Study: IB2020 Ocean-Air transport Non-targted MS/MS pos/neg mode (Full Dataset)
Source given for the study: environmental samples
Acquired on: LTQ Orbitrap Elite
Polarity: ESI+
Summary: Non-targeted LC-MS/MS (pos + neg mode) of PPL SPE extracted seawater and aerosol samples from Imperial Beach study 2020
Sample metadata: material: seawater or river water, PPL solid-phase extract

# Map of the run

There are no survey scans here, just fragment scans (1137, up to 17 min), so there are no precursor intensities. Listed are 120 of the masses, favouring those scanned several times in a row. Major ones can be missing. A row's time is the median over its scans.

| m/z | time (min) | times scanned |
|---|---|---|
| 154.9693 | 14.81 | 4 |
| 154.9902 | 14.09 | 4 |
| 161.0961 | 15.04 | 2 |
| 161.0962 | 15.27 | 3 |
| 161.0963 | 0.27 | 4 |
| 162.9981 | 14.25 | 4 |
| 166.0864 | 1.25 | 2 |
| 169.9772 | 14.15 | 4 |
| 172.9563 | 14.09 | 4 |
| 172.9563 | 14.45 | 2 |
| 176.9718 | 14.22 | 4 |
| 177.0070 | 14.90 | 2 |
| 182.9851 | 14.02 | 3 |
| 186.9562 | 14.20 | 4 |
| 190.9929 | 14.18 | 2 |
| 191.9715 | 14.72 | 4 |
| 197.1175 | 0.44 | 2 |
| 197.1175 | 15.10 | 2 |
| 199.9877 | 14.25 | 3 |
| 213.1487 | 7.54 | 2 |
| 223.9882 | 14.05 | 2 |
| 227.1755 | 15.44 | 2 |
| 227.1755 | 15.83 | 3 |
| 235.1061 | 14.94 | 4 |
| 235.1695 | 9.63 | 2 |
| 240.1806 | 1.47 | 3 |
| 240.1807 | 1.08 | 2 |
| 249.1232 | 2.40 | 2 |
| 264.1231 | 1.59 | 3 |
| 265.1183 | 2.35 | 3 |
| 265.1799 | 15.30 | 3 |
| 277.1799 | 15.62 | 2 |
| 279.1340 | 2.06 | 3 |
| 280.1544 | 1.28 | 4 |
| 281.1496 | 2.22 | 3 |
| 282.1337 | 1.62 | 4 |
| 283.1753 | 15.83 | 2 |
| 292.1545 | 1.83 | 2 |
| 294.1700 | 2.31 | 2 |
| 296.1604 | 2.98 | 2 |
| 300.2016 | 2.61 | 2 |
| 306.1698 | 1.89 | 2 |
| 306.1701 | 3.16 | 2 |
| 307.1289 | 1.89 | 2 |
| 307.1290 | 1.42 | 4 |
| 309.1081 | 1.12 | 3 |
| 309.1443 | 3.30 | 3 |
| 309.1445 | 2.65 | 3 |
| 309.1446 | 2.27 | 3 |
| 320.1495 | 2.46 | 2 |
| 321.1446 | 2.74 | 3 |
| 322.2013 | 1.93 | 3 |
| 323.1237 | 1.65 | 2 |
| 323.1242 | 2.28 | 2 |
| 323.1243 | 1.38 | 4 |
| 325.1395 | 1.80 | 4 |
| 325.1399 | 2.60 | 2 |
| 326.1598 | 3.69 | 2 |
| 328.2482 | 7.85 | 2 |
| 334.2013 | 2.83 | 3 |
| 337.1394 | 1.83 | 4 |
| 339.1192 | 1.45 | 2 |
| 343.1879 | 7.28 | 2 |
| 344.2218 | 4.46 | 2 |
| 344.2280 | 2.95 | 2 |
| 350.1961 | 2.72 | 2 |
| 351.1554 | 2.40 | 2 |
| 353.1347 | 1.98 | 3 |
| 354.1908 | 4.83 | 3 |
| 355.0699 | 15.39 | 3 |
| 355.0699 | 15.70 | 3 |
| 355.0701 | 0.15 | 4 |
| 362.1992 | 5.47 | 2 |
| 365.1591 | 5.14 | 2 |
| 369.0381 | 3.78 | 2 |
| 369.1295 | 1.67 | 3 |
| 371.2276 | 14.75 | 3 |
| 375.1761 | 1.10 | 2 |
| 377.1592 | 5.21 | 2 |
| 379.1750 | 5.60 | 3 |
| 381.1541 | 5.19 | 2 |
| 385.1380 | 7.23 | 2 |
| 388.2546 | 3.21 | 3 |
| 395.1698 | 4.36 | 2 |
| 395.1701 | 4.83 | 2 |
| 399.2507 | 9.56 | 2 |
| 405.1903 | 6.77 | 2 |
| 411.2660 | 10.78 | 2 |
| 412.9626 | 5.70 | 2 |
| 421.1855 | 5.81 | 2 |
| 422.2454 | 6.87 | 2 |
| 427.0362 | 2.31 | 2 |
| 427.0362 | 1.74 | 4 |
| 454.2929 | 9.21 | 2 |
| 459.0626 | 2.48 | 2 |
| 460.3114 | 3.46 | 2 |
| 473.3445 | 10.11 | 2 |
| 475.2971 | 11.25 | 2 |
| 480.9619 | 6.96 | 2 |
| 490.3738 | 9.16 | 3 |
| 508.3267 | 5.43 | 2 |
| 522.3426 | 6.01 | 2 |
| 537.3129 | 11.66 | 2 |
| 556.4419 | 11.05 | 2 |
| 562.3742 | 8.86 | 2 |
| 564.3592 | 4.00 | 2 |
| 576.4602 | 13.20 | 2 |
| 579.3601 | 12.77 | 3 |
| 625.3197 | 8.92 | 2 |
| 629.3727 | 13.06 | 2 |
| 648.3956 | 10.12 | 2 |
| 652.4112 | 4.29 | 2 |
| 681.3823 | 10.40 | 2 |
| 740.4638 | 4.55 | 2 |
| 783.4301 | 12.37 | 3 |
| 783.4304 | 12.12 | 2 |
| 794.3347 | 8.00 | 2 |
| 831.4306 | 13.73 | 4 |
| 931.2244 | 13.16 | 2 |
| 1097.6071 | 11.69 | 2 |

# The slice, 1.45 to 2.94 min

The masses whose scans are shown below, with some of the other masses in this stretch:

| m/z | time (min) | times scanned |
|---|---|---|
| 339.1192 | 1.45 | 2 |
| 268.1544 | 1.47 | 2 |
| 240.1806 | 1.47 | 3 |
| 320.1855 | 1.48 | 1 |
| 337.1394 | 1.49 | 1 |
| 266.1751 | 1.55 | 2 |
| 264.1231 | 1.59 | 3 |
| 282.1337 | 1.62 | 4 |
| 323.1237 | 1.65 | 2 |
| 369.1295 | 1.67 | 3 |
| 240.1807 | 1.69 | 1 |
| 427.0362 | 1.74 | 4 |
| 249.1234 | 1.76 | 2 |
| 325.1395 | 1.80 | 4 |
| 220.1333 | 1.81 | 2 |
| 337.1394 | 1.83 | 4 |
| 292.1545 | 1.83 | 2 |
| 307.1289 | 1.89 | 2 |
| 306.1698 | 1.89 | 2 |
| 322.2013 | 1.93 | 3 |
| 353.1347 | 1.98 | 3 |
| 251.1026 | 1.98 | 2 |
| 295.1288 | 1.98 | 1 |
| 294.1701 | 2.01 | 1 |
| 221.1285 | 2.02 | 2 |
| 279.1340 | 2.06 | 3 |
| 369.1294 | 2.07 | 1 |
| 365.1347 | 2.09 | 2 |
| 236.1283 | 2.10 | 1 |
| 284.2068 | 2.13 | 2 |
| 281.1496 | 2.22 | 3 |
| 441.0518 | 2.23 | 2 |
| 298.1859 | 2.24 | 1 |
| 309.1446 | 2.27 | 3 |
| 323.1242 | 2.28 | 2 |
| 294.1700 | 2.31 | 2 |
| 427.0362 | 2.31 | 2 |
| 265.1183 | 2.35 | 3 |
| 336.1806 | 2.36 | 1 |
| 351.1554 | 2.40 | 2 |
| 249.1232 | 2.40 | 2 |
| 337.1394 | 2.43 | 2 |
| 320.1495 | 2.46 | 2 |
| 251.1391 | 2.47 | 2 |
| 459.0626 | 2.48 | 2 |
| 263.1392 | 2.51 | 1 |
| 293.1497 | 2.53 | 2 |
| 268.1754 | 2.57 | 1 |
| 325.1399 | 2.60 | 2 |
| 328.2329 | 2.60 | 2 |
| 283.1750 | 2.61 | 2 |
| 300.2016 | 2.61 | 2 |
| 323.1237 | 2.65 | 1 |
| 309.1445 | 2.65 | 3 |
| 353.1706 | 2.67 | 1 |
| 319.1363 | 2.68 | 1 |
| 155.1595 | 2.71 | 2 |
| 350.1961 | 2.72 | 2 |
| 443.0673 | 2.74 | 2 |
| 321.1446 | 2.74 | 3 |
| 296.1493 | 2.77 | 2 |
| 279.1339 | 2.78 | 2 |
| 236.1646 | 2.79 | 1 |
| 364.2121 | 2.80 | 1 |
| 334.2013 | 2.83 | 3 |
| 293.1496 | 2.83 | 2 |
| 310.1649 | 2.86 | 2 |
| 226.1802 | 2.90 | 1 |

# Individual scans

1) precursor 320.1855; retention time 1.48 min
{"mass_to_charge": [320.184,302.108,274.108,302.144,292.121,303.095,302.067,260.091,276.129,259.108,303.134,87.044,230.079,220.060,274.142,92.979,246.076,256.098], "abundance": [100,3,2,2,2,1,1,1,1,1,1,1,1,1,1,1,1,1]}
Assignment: Losses from the precursor: C2H6O to 274.142. Best ion formula, uncertain: C18H26NO4+. This ion alone may not settle the call.

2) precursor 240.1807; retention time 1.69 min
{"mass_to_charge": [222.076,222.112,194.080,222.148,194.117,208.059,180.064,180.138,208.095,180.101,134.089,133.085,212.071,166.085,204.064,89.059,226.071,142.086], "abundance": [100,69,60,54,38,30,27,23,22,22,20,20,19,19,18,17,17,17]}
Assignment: Ion formula C10H26NO5+; adduct and structure open. A better scan would help confirm this.

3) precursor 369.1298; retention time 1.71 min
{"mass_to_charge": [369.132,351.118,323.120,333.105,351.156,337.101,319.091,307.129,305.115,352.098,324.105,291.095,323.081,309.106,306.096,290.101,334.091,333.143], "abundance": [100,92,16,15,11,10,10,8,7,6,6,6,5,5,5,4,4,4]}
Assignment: Losses from the precursor: H2O to 351.118. Tentative formulas, best first: C16H21N2O8+, score 0.69. If right, neutral C16H20N2O8, [M+H]+.

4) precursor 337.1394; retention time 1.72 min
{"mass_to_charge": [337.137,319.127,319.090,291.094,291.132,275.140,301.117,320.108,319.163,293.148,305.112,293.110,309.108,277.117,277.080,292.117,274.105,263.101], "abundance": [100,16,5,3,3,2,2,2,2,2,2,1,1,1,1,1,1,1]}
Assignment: Losses from the precursor: H2O to 319.127, 2 H2O to 301.117, CH2O2 to 291.132. Assigned product ions: 319.127 C16H19N2O5+, 305.112 C15H17N2O5+, 301.117 C16H17N2O4+, 293.148 C15H21N2O4+, 292.117 C15H18NO5+, 277.117 C14H17N2O4+. Best ion formula, uncertain: C16H21N2O6+.

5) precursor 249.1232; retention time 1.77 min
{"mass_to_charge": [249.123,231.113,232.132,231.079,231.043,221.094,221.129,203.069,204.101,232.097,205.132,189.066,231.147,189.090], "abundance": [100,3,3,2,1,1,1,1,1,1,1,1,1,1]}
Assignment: Losses from the precursor: NH3 to 232.097, CO2 to 205.132, CH3NO to 204.101. Ion formula C13H17N2O3+; adduct and structure open. A better scan would help confirm this.

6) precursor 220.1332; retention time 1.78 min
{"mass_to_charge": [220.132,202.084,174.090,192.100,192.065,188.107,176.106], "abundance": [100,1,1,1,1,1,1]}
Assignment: Losses from the precursor: C2H4 to 192.100, CH4O to 188.107, C2H6O to 174.090. Best ion formula, uncertain: C13H18NO2+.

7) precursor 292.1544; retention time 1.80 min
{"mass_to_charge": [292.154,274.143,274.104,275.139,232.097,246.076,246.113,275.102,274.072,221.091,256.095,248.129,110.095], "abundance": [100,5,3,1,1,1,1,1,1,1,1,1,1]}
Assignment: Losses from the precursor: H2O to 274.143, C2H6O to 246.113. Best ion formula, uncertain: C16H22NO4+.

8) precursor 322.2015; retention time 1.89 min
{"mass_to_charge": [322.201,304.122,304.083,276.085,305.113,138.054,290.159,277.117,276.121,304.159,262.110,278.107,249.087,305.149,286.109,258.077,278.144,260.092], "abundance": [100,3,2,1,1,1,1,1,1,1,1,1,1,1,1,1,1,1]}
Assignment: Best ion formula, uncertain: C18H28NO4+. A better scan would help confirm this.

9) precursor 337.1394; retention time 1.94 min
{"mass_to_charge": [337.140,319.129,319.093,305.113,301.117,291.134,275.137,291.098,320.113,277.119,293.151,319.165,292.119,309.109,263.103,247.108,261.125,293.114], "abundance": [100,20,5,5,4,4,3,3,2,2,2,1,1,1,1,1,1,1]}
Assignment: Losses from the precursor: CH4O to 305.113, 2 H2O to 301.117.

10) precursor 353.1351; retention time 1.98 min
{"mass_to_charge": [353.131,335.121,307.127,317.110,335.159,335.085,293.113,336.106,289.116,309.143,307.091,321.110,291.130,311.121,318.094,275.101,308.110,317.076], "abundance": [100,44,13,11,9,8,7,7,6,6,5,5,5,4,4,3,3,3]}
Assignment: Losses from the precursor: NH3 to 336.106, CO2 to 309.143, C2H6O to 307.091, C2H4O2 to 293.113.

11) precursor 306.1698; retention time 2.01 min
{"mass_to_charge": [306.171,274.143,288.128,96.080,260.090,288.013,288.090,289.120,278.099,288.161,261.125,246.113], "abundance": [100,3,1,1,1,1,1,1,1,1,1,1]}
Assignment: Losses from the precursor: CH4O to 274.143. Best ion formula, uncertain: C17H24NO4+. A better scan would help confirm this.

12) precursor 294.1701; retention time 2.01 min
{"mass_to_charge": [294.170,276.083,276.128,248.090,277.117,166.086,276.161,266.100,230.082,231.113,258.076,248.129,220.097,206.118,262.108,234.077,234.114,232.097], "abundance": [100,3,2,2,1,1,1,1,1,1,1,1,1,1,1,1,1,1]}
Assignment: Best ion formula, uncertain: C16H24NO4+. A better scan would help confirm this.

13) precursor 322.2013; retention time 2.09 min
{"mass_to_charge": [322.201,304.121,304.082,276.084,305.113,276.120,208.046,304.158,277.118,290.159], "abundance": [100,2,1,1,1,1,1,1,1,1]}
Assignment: Best ion formula, uncertain: C18H28NO4+. A better scan would help confirm this.

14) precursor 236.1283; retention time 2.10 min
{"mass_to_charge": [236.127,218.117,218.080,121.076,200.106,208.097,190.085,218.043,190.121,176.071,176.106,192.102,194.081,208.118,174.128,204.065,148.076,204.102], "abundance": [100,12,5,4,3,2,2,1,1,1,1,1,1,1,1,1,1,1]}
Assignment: Losses from the precursor: H2O to 218.117, C2H4 to 208.097, 2 H2O to 200.106, C2H6O to 190.085. C13H18NO3+; most likely C13H17NO3 as [M+H]+. No structure assigned.
Possible structures for C13H17NO3 [M+H]+ (probability): Virosine B, O=C1C=C2CC3C(O)CC2(O1)C1CCCCN31 (0.08) | O=C1C=C2CC(O)C3CC2(O1)C1CCCCN31 (0.04) | not listed (0.88)

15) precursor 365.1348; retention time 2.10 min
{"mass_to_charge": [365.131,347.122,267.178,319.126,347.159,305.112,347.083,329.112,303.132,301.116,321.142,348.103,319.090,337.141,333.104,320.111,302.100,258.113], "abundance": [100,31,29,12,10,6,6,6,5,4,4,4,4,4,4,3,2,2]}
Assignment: Losses from the precursor: H2O to 347.122, 2 H2O to 329.112, CH3NO to 320.111, C2H4O2 to 305.112. Ion formula C17H21N2O7+; adduct and structure open. A better scan would help confirm this.

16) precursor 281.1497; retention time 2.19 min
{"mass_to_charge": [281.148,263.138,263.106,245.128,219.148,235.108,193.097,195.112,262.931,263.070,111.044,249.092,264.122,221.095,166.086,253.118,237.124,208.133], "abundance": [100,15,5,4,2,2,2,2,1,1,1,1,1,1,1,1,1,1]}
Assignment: Losses from the precursor: H2O to 263.138, 2 H2O to 245.128. Ion formula C14H21N2O4+; adduct and structure open. A better scan would help confirm this.

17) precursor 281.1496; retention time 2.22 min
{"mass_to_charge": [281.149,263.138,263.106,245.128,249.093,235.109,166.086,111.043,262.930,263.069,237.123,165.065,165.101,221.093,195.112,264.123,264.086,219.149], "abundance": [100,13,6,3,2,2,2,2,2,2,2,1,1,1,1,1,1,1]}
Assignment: Losses from the precursor: H2O to 263.138, 2 H2O to 245.128. Ion formula C14H21N2O4+; adduct and structure open. A better scan would help confirm this.

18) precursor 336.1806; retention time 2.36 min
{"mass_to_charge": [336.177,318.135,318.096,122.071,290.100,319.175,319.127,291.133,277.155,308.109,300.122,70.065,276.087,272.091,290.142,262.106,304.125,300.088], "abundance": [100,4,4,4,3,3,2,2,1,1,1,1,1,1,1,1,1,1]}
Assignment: Best ion formula, uncertain: C18H26NO5+. The call may need more than this one scan.

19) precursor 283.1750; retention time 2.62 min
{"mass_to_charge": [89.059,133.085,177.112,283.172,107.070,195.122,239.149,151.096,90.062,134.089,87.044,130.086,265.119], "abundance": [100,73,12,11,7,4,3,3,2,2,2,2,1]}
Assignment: [M+H]+, C12H26O7, OCCOCCOCCOCCOCCOCCO, Hexaethylene glycol [level 2]

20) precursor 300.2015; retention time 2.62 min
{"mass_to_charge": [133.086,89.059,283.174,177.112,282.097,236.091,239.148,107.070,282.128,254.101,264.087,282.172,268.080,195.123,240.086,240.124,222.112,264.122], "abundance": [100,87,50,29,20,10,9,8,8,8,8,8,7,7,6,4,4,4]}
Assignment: Elutes with scan 19, and the two masses fit one molecule, C12H26O7, as [M+H]+ there and [M+NH4]+ here. Losses from the precursor: NH3 to 283.174. [M+NH4]+ of C12H26O7; a weak lead is Hexaethylene glycol, OCCOCCOCCOCCOCCOCCO or something close to it. A better scan would help confirm this.
Possible structures for C12H26O7 [M+NH4]+ (probability): Hexaethylene glycol, OCCOCCOCCOCCOCCOCCO (0.24) | not listed (0.76)

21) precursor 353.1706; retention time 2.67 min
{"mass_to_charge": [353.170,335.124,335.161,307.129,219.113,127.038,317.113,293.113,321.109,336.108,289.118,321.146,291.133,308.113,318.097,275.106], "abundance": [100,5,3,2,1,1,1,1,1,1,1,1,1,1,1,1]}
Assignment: Best ion formula, uncertain: C17H25N2O6+. This ion alone may not settle the call.

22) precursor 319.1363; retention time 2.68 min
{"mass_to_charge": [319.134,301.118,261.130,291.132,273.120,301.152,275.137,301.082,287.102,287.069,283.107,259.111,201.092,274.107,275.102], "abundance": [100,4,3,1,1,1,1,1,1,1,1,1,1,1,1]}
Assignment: Reads as calcium adduct ion (CaC12H27N2O3S+).

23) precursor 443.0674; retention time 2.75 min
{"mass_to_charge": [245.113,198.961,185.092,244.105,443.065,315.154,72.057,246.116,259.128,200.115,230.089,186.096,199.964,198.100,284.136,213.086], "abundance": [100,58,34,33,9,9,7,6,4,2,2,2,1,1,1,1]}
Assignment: Tentative formulas, best first: C18H20ClN2O7S+, score 0.48.

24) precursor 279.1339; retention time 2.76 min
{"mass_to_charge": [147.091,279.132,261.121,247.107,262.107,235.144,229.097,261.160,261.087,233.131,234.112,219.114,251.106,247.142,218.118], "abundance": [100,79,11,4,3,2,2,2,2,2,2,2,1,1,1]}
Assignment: Losses from the precursor: H2O to 261.121, C5H8O4 to 147.091. [M+H]+ of C14H18N2O4; a weak lead is alpha-ribazole, Cc1cc2ncn(C3OC(CO)C(O)C3O)c2cc1C or something close to it. Class: Nucleoside and nucleotide analogues.
Possible structures for C14H18N2O4 [M+H]+ (probability): alpha-ribazole, Cc1cc2ncn(C3OC(CO)C(O)C3O)c2cc1C (0.48) | not listed (0.52)

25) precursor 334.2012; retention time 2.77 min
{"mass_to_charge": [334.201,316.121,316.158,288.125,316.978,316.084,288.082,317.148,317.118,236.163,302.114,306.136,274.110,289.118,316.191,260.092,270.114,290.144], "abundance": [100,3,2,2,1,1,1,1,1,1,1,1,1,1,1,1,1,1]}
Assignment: Best ion formula, uncertain: C19H28NO4+. The call may need more than this one scan.

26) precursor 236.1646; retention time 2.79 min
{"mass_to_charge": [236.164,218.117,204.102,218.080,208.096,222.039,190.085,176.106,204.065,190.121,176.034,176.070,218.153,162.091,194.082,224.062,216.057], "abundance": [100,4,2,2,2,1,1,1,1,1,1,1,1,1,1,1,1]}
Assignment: Losses from the precursor: H2O to 218.153, C2H6O to 190.121. Best ion formula, uncertain: C14H22NO2+. A better scan would help confirm this.

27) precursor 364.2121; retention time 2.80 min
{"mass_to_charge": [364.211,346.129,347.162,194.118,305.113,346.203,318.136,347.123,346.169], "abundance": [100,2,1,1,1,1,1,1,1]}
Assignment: Ion formula C20H30NO5+; adduct and structure open. A better scan would help confirm this.

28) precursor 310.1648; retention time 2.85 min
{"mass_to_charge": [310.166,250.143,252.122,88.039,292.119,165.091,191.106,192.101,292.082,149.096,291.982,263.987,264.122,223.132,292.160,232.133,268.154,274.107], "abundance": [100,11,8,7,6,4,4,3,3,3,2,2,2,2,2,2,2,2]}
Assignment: Losses from the precursor: C2H2O to 268.154, C2H6O to 264.122, C2H4O2 to 250.143. Fragments with one fitting formula: 165.091 C10H13O2+, 149.096 C10H13O+, 88.039 C3H6NO2+. Tentative formulas, best first: C16H24NO5+, score 0.47.

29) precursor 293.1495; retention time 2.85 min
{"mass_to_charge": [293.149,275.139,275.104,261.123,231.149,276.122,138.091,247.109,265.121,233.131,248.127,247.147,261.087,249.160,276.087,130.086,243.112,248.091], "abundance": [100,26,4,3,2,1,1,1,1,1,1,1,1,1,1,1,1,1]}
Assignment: Losses from the precursor: H2O to 275.139, CH4O to 261.123. Fragments: 276.122 C15H18NO4+, 275.139 C15H19N2O3+, 261.123 C14H17N2O3+. Tentatively Epiderstatin, CC1CC(C)C(O)=NC1=CC(=O)CC1CC(=O)N=C(O)C1 (C15H20N2O4, [M+H]+).
Possible structures for C15H20N2O4 [M+H]+ (probability): Epiderstatin, CC1CC(C)C(O)=NC1=CC(=O)CC1CC(=O)N=C(O)C1 (0.57) | CC1(C)CC(=N)C(=C(O)CC2CC(=O)NC(=O)C2)C(=O)C1 (0.03) | not listed (0.40)

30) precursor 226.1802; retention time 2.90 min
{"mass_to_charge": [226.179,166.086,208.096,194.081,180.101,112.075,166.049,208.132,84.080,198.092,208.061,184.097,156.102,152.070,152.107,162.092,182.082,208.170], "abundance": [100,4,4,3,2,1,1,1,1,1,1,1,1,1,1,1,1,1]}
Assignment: Best ion formula, uncertain: C13H24NO2+. The call may need more than this one scan.

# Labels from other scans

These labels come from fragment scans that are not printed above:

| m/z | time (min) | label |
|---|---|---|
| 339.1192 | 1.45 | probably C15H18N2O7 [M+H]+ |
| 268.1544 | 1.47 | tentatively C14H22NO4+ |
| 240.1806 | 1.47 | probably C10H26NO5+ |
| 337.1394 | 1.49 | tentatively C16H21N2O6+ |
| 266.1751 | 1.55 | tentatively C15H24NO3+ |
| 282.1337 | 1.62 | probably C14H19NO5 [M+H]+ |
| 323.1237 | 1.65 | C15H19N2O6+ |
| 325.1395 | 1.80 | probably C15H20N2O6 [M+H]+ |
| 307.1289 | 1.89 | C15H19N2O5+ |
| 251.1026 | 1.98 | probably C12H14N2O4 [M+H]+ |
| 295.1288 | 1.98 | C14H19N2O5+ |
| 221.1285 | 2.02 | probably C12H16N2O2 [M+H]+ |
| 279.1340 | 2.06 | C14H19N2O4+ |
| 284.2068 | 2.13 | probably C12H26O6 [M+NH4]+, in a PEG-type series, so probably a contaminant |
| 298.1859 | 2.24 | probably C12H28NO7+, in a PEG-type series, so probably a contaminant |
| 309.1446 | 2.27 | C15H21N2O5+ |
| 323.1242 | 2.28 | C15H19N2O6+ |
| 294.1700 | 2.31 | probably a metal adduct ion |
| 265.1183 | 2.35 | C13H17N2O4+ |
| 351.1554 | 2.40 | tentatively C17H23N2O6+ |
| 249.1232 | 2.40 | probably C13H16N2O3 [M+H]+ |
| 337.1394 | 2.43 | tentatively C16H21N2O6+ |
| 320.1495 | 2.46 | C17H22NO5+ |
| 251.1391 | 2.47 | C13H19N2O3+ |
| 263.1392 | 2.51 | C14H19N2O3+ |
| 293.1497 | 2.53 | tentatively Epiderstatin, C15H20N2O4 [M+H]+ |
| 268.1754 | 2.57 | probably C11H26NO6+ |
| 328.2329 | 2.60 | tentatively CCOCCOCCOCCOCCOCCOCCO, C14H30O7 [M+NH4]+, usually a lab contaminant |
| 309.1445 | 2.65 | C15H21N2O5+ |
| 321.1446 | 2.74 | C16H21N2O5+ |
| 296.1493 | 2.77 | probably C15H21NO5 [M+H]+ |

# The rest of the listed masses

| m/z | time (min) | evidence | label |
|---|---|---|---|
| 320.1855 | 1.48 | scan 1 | tentatively C18H26NO4+ |
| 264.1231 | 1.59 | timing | probably [M+H-H2O]+ of the molecule that gives 282.1337 (C14H19NO5) |
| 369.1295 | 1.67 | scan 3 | unknown |
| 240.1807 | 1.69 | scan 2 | probably C10H26NO5+, in a PEG-type series, so probably a contaminant |
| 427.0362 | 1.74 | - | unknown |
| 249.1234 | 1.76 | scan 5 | probably C13H17N2O3+ |
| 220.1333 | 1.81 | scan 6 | tentatively C13H18NO2+ |
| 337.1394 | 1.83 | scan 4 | tentatively C16H21N2O6+ |
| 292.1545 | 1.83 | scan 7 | tentatively C16H22NO4+ |
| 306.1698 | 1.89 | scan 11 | tentatively C17H24NO4+ |
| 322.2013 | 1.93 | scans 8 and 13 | tentatively C18H28NO4+ |
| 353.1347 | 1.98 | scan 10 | unknown |
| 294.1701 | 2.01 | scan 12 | tentatively C16H24NO4+ |
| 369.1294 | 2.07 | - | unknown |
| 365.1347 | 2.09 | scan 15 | probably C17H21N2O7+ |
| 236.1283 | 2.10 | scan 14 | probably C13H17NO3 [M+H]+ |
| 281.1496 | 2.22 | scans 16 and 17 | probably C14H21N2O4+ |
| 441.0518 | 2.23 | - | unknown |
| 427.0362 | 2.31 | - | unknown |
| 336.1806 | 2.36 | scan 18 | tentatively C18H26NO5+ |
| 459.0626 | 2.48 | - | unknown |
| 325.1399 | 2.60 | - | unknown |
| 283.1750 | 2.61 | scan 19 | putatively Hexaethylene glycol, C12H26O7 [M+H]+, usually a lab contaminant |
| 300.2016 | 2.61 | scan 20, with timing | probably [M+NH4]+ of the molecule that gives 283.1750 (putatively Hexaethylene glycol), usually a lab contaminant |
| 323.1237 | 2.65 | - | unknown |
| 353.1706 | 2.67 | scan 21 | tentatively C17H25N2O6+ |
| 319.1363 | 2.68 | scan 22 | probably a calcium adduct ion |
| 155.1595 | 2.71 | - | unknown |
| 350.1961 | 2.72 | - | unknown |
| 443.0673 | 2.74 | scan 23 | unknown |
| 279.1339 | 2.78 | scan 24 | tentatively alpha-ribazole or an isomer, C14H18N2O4 [M+H]+ |
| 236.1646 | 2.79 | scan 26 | tentatively C14H22NO2+ |
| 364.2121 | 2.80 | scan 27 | probably C20H30NO5+ |
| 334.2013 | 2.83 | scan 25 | tentatively C19H28NO4+ |
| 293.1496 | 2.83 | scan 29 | tentatively Epiderstatin, C15H20N2O4 [M+H]+ |
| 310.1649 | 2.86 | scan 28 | unknown |
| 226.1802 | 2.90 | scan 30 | tentatively C13H24NO2+ |

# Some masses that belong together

- At 1.62 min, 2 masses probably come from one molecule, C14H19NO5: 282.1337 [M+H]+ and 264.1231 [M+H-H2O]+.
- At 2.61 min, 2 masses probably come from one molecule, putatively Hexaethylene glycol (C12H26O7), usually a lab contaminant: 283.1750 [M+H]+ and 300.2016 [M+NH4]+.